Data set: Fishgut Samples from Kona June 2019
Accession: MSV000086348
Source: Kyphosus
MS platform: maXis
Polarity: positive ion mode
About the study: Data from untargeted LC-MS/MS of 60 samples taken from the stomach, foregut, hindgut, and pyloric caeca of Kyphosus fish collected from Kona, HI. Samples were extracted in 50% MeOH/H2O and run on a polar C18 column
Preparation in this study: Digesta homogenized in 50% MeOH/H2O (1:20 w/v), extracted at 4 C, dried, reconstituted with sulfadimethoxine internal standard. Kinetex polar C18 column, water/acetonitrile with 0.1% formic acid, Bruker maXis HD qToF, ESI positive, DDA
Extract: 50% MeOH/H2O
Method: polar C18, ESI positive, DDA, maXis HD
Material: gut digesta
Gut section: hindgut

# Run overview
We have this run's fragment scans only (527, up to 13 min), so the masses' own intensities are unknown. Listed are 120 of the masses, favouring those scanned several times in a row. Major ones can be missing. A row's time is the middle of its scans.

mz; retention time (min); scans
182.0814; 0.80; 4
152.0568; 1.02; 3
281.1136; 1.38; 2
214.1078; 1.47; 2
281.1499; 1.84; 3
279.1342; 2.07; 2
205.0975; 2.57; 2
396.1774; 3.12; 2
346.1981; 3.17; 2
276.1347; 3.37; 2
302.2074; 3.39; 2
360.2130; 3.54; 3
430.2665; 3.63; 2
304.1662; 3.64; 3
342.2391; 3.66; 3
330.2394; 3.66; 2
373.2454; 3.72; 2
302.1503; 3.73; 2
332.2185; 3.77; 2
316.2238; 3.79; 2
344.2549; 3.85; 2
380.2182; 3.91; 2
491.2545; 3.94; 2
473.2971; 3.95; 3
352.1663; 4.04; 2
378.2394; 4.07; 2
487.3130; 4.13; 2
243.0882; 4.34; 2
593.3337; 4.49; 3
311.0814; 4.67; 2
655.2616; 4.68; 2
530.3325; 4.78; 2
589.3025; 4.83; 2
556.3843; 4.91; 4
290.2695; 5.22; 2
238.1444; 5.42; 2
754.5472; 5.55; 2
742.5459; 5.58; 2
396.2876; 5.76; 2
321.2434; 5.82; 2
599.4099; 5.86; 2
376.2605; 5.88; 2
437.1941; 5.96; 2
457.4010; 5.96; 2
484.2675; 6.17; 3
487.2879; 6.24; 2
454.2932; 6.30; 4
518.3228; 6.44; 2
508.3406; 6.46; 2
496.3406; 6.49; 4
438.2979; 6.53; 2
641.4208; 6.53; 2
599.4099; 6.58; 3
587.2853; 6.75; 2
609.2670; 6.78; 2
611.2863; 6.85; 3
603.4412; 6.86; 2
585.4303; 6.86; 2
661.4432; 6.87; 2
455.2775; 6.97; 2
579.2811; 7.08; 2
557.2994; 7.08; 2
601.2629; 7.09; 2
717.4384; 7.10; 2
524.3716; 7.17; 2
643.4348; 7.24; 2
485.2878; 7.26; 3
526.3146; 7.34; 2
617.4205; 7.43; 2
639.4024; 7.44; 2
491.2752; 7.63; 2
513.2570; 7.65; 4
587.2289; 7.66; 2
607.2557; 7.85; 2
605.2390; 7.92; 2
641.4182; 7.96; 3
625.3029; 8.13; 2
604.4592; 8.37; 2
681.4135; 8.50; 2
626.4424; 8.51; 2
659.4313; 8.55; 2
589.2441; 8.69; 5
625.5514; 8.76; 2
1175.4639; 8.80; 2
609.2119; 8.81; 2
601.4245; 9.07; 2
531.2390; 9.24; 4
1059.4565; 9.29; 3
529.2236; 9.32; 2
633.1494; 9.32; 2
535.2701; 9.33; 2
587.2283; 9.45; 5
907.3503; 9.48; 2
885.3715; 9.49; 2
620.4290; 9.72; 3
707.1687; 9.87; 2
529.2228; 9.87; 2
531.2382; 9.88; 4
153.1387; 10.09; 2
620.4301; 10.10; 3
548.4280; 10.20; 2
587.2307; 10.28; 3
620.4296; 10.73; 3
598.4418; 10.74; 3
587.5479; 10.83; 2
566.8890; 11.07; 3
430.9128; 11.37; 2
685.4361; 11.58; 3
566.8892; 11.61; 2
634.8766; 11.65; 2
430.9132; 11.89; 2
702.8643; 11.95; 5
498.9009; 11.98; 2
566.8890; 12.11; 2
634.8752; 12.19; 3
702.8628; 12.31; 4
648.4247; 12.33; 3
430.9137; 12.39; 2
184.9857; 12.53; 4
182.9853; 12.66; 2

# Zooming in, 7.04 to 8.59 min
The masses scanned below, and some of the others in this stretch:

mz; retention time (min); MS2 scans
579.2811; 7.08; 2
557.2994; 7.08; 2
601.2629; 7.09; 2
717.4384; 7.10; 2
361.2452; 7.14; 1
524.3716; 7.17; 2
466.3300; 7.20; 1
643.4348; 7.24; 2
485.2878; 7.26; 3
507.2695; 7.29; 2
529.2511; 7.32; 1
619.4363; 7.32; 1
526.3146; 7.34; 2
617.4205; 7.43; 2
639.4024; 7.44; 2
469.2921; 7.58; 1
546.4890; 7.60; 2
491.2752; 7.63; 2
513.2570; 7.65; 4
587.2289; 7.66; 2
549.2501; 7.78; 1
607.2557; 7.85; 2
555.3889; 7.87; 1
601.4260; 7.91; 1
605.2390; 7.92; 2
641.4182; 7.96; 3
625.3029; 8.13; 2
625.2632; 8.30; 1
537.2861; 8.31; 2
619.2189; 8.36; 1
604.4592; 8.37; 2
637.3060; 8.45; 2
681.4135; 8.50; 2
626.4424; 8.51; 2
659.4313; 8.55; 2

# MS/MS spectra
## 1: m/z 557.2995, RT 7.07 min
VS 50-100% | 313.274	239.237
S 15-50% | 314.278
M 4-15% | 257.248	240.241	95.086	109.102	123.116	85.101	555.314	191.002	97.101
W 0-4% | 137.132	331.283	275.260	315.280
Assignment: Assigned product ions: 313.274 C19H37O3+, 257.248 C16H33O2+, 239.237 C16H31O+, 123.116 C9H15+, 109.102 C8H13+, 95.086 C7H11+. A weak lead: SQMG 16:0, C25H48O11S, [M+H]+. Estimated probability 0.66.

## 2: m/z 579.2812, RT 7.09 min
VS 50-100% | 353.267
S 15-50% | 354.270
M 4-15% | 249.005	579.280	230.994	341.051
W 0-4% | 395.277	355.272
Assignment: Comes out with scan 1, and the two masses fit one molecule, C25H48O11S, as [M+H]+ there and [M+Na]+ here. Fragment formulas: 353.267 C19H38NaO4+, 341.051 C9H18NaO10S+, 249.005 C6H10NaO7S+. Likely the lipid SQMG 16:0 (C25H48O11S, [M+Na]+). Estimated probability 0.75.

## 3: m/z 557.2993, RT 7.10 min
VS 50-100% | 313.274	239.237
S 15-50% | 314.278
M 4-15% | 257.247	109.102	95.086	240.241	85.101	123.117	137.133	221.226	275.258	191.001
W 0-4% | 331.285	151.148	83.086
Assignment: Appears at about the same time as scan 2, and together they fit one molecule, C25H48O11S, as [M+Na]+ there and [M+H]+ here. Assigned ions: 313.274 C19H37O3+, 257.247 C16H33O2+, 239.237 C16H31O+, 109.102 C8H13+. A weak lead: SQMG 16:0, C25H48O11S, [M+H]+. Estimated probability 0.66.

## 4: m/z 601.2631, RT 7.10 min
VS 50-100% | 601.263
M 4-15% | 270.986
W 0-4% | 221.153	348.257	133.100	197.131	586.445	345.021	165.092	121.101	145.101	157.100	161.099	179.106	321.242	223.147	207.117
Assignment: Appears at about the same time as scan 2, and the two masses fit one molecule, C25H48O11S, as [M+Na]+ there and [M+2Na-H]+ here. From this scan alone: Assigned product ions: 345.021 C14H10NaO9+, 221.153 C14H21O2+, 165.092 C10H13O2+. Ion formula probably C30H42NaO11+. Estimated probability 0.86.
Chance of each structure for C30H42O11 [M+Na]+: Decinnamoyltaxinine J, C=C1C(O)CC(OC(C)=O)C2(C)C(OC(C)=O)C(OC(C)=O)C3=C(C)C(OC(C)=O)CC(C(OC(C)=O)C12)C3(C)C: 10%; CC(=O)OC1C2=C(C)CCC(C(OC(C)=O)C3C4(CO4)C(OC(C)=O)CC(OC(C)=O)C3(C)C1OC(C)=O)C2(C)C: 3%; other: 87%

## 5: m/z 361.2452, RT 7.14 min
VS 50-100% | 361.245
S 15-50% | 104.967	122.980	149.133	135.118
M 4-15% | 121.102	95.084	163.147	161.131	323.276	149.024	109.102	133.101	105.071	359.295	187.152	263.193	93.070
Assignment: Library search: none. No formula scored well. By mass alone: 149.133 C11H17+, 135.118 C10H15+, 133.101 C10H13+, 121.102 C9H13+, 105.071 C8H9+.

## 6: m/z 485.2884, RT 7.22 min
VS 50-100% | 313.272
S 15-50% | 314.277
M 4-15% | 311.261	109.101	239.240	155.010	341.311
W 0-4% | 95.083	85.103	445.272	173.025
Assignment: Ion formula probably C22H46O9P+. This ion alone may not settle the call.

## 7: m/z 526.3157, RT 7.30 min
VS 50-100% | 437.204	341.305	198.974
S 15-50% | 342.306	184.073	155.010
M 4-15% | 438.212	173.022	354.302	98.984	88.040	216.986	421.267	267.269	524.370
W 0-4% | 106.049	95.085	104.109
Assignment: Peaks explained: 354.302 C21H40NO3+, 341.305 C21H41O3+, 184.073 C5H15NO4P+, 155.010 C3H8O5P+, 98.984 H4O4P+, 88.040 C3H6NO2+. The ion is C24H49NO9P+.

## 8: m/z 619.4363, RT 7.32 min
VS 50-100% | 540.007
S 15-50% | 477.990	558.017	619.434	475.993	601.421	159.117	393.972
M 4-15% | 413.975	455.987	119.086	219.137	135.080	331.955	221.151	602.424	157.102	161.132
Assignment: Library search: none. No formula scored well. By mass alone: 161.132 C12H17+, 159.117 C12H15+, 119.086 C9H11+.

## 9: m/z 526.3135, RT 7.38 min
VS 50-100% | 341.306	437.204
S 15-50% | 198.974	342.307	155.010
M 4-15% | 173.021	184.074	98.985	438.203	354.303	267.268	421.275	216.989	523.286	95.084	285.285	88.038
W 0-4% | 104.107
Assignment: The ion is C24H49NO9P+. A better scan would help confirm this.

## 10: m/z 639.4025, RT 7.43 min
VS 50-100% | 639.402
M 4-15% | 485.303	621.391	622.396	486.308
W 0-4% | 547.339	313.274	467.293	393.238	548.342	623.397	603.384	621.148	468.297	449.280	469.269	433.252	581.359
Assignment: Peaks explained: 621.391 C40H54NaO4+, 581.359 C37H50NaO4+, 547.339 C33H48NaO5+, 433.252 C30H34NaO+, 313.274 C19H37O3+. Ion C40H56NaO5+, likely [M+Na]+ of C40H56O5; structure open. Estimated probability 0.97.
Chance of each structure for C40H56O5 [M+Na]+: Fucoxanthinol, CC(C=C=C1C(C)(C)CC(O)CC1(C)O)=CC=CC(C)=CC=CC=C(C)C=CC=C(C)C(=O)CC12OC1(C)CC(O)CC2(C)C: 29%; Allenicmytiloxanthin, CC(C=C=C1C(C)(C)CC(O)CC1(C)O)=CC=CC(C)=CC=CC=C(C)C=CC=C(C)C(O)=CC(=O)C1(C)CC(O)CC1(C)C: 3%; other: 68%

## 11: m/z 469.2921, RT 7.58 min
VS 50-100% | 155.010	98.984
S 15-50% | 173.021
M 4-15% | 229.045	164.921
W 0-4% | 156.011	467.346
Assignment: Fragments: 173.021 C3H10O6P+, 155.010 C3H8O5P+, 98.984 H4O4P+. A weak lead: LPG O-16:1, C22H45O8P, [M+H]+. Estimated probability 0.69.

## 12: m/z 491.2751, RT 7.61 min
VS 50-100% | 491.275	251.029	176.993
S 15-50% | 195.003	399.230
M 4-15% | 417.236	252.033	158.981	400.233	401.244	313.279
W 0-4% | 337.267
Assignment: Comes out with scan 11, and the two masses fit one molecule, C22H45O8P, as [M+H]+ there and [M+Na]+ here. Assigned ions: 251.029 C6H13NaO7P+, 195.003 C3H9NaO6P+, 176.993 C3H7NaO5P+. A weak lead: LPG O-16:1, C22H45O8P, [M+Na]+. Estimated probability 0.70.

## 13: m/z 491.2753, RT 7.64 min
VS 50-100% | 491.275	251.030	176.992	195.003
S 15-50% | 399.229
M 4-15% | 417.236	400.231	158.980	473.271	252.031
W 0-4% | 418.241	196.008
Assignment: Comes out with scan 11, and together they fit one molecule, C22H45O8P, as [M+H]+ there and [M+Na]+ here. Peaks explained: 251.030 C6H13NaO7P+, 176.992 C3H7NaO5P+. Likely the lipid LPG O-16:1 (C22H45O8P, [M+Na]+). Estimated probability 0.70.

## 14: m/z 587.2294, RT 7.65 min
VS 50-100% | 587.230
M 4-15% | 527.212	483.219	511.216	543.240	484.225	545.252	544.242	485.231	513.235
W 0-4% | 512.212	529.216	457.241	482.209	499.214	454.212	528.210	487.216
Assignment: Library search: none. No formula scored well. Neutral losses: CO2 to 543.240.

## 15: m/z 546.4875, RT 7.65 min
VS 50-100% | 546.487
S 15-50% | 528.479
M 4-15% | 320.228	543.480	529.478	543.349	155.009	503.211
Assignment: Ion formula probably C35H64NO3+.

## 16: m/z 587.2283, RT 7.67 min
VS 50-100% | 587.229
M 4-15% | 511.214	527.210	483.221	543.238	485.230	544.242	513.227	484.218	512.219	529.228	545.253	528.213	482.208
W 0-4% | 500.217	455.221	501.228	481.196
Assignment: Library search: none. No formula scored well. Neutral losses: CO2 to 543.238, C2H2O3 to 513.227, C3H2O3 to 501.228.

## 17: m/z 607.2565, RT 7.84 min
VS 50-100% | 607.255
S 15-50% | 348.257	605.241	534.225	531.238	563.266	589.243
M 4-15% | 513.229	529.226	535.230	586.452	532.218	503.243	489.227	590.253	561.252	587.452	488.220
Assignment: Assigned product ions: 589.243 C35H33N4O5+, 563.266 C34H35N4O4+, 561.252 C34H33N4O4+, 488.220 C28H30N3O5+. Ion C35H35N4O6+, likely [M+H]+ of C35H34N4O6; structure open.

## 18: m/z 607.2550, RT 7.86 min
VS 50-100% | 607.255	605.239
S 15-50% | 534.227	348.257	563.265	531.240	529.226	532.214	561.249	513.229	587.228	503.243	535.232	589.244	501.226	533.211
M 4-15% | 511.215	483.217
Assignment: Assigned ions: 563.265 C34H35N4O4+, 561.249 C34H33N4O4+, 535.232 C32H31N4O4+, 534.227 C34H32NO5+, 532.214 C34H30NO5+, 531.240 C33H31N4O3+. Ion C35H35N4O6+, likely [M+H]+ of C35H34N4O6; structure open. Estimated probability 0.97. Class: Tetrapyrroles and derivatives.
Chance of each structure for C35H34N4O6 [M+H]+: C=Cc1c(C)c2cc3nc(cc4[nH]c(cc5nc(cc1[nH]2)C(C)=C5CCC(=O)O)c(C)c4C=CC(=O)O)C(CCC(=O)O)=C3C: 29%; C=CC1=C(C)C2=NC1=CC1=NC(=CC3=NC(=C(CC(=O)OC)C4=NC(=C2)C(C)=C4CCC(=O)O)C(C(=O)O)=C3C)C(CC)=C1C (in silico): 5%; other: 66%

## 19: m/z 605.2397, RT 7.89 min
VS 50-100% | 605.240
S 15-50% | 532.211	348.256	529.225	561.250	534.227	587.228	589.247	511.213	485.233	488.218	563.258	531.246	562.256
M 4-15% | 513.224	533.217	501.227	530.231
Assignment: Assigned product ions: 587.228 C35H31N4O5+, 561.250 C34H33N4O4+, 534.227 C34H32NO5+, 529.225 C33H29N4O3+. Ion C35H33N4O6+, likely [M+H]+ of C35H32N4O6; structure open.

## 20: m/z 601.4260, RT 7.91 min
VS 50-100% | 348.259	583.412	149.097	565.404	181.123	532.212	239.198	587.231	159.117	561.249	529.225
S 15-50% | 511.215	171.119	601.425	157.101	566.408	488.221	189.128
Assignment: Ion formula probably C40H57O4+.

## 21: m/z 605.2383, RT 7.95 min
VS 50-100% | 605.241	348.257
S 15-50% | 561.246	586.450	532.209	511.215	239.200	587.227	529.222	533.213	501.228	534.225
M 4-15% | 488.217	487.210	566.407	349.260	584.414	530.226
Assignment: Ion formula probably C35H33N4O6+. A better scan would help confirm this.

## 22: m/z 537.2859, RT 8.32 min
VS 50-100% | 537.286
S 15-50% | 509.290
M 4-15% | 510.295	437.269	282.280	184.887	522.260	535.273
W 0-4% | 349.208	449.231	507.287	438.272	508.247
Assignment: Assigned ions: 509.290 C32H37N4O2+, 437.269 C29H33N4+. Ion formula probably C33H37N4O3+. Estimated probability 0.51.
Chance of each structure for C33H36N4O3 [M+H]+: C=Cc1c2[nH]c(c1C)C=C1NC(=C3CC(=O)OC(=O)c4c3[nH]c(c4C)C=c3[nH]c(c(C)c3CC)=C2)C(CC)C1C: 10%; C=CC1=C(C)C2=CC3=NC(C4C(=O)OC(=O)c5c4[nH]c(c5C)C=c4[nH]c(c(C)c4CC)=CC1=N2)C(CCC)C3C: 7%; C=Cc1c(C)c2cc3nc(c(C)c4nc(cc5[nH]c(cc1[nH]2)c(C)c5CC)C(C)=C4)C(CCC(=O)OC=O)C3C: 5%; other: 78%

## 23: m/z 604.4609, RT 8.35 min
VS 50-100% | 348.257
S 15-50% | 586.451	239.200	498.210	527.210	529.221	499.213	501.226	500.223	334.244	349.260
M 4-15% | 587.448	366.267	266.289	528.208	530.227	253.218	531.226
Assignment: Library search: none. No formula scored well. Neutral losses: H2O to 586.451.

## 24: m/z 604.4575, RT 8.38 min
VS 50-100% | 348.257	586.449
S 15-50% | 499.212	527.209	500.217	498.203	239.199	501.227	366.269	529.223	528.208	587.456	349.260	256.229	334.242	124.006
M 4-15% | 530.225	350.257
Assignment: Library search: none. No formula scored well. Neutral losses: H2O to 586.449.

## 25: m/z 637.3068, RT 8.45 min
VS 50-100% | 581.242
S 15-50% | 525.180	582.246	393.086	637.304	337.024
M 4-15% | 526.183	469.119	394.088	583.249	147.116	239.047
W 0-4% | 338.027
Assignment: Assigned ions: 581.242 C29H43O8P2+, 525.180 C25H35O8P2+, 393.086 C15H23O8P2+. Ion formula probably C33H51O8P2+. Estimated probability 0.58.
Chance of each structure for C33H50O8P2 [M+H]+: CC(C)(C)c1ccc(OP2(=O)OCC3(CO2)COP(=O)(Oc2ccc(C(C)(C)C)cc2C(C)(C)C)OC3)c(C(C)(C)C)c1: 47%; other: 53%

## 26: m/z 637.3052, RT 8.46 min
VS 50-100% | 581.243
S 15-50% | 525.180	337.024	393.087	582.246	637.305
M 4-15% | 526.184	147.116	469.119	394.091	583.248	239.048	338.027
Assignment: Assigned ions: 581.243 C29H43O8P2+, 525.180 C25H35O8P2+, 337.024 C11H15O8P2+. Ion formula probably C33H51O8P2+. Estimated probability 0.58.
Chance of each structure for C33H50O8P2 [M+H]+: CC(C)(C)c1ccc(OP2(=O)OCC3(CO2)COP(=O)(Oc2ccc(C(C)(C)C)cc2C(C)(C)C)OC3)c(C(C)(C)C)c1: 47%; other: 53%

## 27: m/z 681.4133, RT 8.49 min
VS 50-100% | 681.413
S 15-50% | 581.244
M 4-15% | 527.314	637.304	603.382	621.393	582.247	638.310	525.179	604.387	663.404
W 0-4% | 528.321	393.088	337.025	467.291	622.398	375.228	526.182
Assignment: The ion is C42H58NaO6+. A better scan would help confirm this.

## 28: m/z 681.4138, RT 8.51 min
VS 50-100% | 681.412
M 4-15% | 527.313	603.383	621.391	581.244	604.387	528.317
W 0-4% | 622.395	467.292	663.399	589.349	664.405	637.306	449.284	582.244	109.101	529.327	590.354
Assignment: Fragment formulas: 621.391 C40H54NaO4+, 527.313 C33H44NaO4+. Likely Fucoxanthin, CC(=O)OC1CC(C)(C)C(=C=CC(C)=CC=CC(C)=CC=CC=C(C)C=CC=C(C)C(=O)CC23OC2(C)CC(O)CC3(C)C)C(C)(O)C1 (C42H58O6, [M+Na]+). Estimated probability 0.78. Class: Prenol lipids.
Chance of each structure for C42H58O6 [M+Na]+: Fucoxanthin, CC(=O)OC1CC(C)(C)C(=C=CC(C)=CC=CC(C)=CC=CC=C(C)C=CC=C(C)C(=O)CC23OC2(C)CC(O)CC3(C)C)C(C)(O)C1: 78%; CC(=O)OC1CC(C)(C)C2(C=CC(C)=CC=CC(C)=CC=CC=C(C)C=CC=C(C)C(=O)CC34OC3(C)CC(O)CC4(C)C)OC2(C)C1: 3%; other: 19%

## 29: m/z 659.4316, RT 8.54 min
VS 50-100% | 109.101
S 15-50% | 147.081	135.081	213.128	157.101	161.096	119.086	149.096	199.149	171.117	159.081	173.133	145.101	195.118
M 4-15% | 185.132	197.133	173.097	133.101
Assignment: Appears at about the same time as scan 28, and together they fit one molecule, C42H58O6, as [M+Na]+ there and [M+H]+ here. Assigned product ions: 213.128 C15H17O+, 161.096 C11H13O+, 157.101 C12H13+, 147.081 C10H11O+, 135.081 C9H11O+, 109.101 C8H13+. [M+H]+, C42H58O6, CC(=O)OC1CC(C)(C)C(=C=CC(C)=CC=CC(C)=CC=CC=C(C)C=CC=C(C)C(=O)CC23OC2(C)CC(O)CC3(C)C)C(C)(O)C1, Fucoxanthin [level 2]

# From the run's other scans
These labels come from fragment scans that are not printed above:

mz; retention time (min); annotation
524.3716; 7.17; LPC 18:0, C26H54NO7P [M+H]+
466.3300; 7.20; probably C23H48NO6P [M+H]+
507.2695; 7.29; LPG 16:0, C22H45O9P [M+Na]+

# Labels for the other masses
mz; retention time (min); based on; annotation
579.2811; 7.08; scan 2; likely SQMG 16:0, C25H48O11S [M+Na]+
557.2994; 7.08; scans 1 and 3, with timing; probably [M+H]+ of the molecule that gives 579.2811 (likely SQMG 16:0)
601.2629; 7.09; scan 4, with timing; tentatively C30H42NaO11+, though it may just be [M+2Na-H]+ of the molecule that gives 579.2811 (likely SQMG 16:0)
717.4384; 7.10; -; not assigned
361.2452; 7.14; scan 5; not assigned
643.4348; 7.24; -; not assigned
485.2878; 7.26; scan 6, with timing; probably [M+H]+ of the molecule that gives 507.2695 (LPG 16:0)
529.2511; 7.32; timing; probably [M+2Na-H]+ of the molecule that gives 507.2695 (LPG 16:0)
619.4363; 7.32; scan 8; not assigned
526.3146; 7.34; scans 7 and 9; probably C24H49NO9P+
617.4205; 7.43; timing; probably [M+H]+ of the molecule that gives 639.4024 (C40H56O5)
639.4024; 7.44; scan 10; probably C40H56O5 [M+Na]+
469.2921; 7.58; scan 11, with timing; probably [M+H]+ of the molecule that gives 491.2752 (likely LPG O-16:1)
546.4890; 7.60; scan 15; tentatively C35H64NO3+
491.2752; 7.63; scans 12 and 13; likely LPG O-16:1, C22H45O8P [M+Na]+
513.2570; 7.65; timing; probably [M+2Na-H]+ of the molecule that gives 491.2752 (likely LPG O-16:1)
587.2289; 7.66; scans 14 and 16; not assigned
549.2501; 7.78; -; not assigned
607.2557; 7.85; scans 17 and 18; probably C35H34N4O6 [M+H]+
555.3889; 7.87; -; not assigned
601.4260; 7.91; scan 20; tentatively C40H57O4+
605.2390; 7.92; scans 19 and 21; probably C35H32N4O6 [M+H]+
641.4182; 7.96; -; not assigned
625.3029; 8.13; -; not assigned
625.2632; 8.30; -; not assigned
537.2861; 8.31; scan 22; tentatively C33H37N4O3+
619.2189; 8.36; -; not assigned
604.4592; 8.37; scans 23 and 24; not assigned
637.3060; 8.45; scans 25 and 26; tentatively C33H51O8P2+
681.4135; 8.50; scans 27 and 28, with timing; probably [M+Na]+ of the molecule that gives 659.4313 (putatively Fucoxanthin)
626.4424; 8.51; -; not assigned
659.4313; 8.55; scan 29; putatively Fucoxanthin, C42H58O6 [M+H]+

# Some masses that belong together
- At 7.08 min, 2 masses probably come from one molecule, likely SQMG 16:0 (C25H48O11S): 579.2811 [M+Na]+ and 557.2994 [M+H]+.
- At 7.29 min, 3 masses probably come from one molecule, LPG 16:0 (C22H45O9P): 507.2695 [M+Na]+, 485.2878 [M+H]+ and 529.2511 [M+2Na-H]+.
- At 7.44 min, 2 masses probably come from one molecule, C40H56O5: 639.4024 [M+Na]+ and 617.4205 [M+H]+.
- At 7.63 min, 3 masses probably come from one molecule, likely LPG O-16:1 (C22H45O8P): 491.2752 [M+Na]+, 469.2921 [M+H]+ and 513.2570 [M+2Na-H]+.
- At 8.55 min, 2 masses probably come from one molecule, putatively Fucoxanthin (C42H58O6): 659.4313 [M+H]+ and 681.4135 [M+Na]+.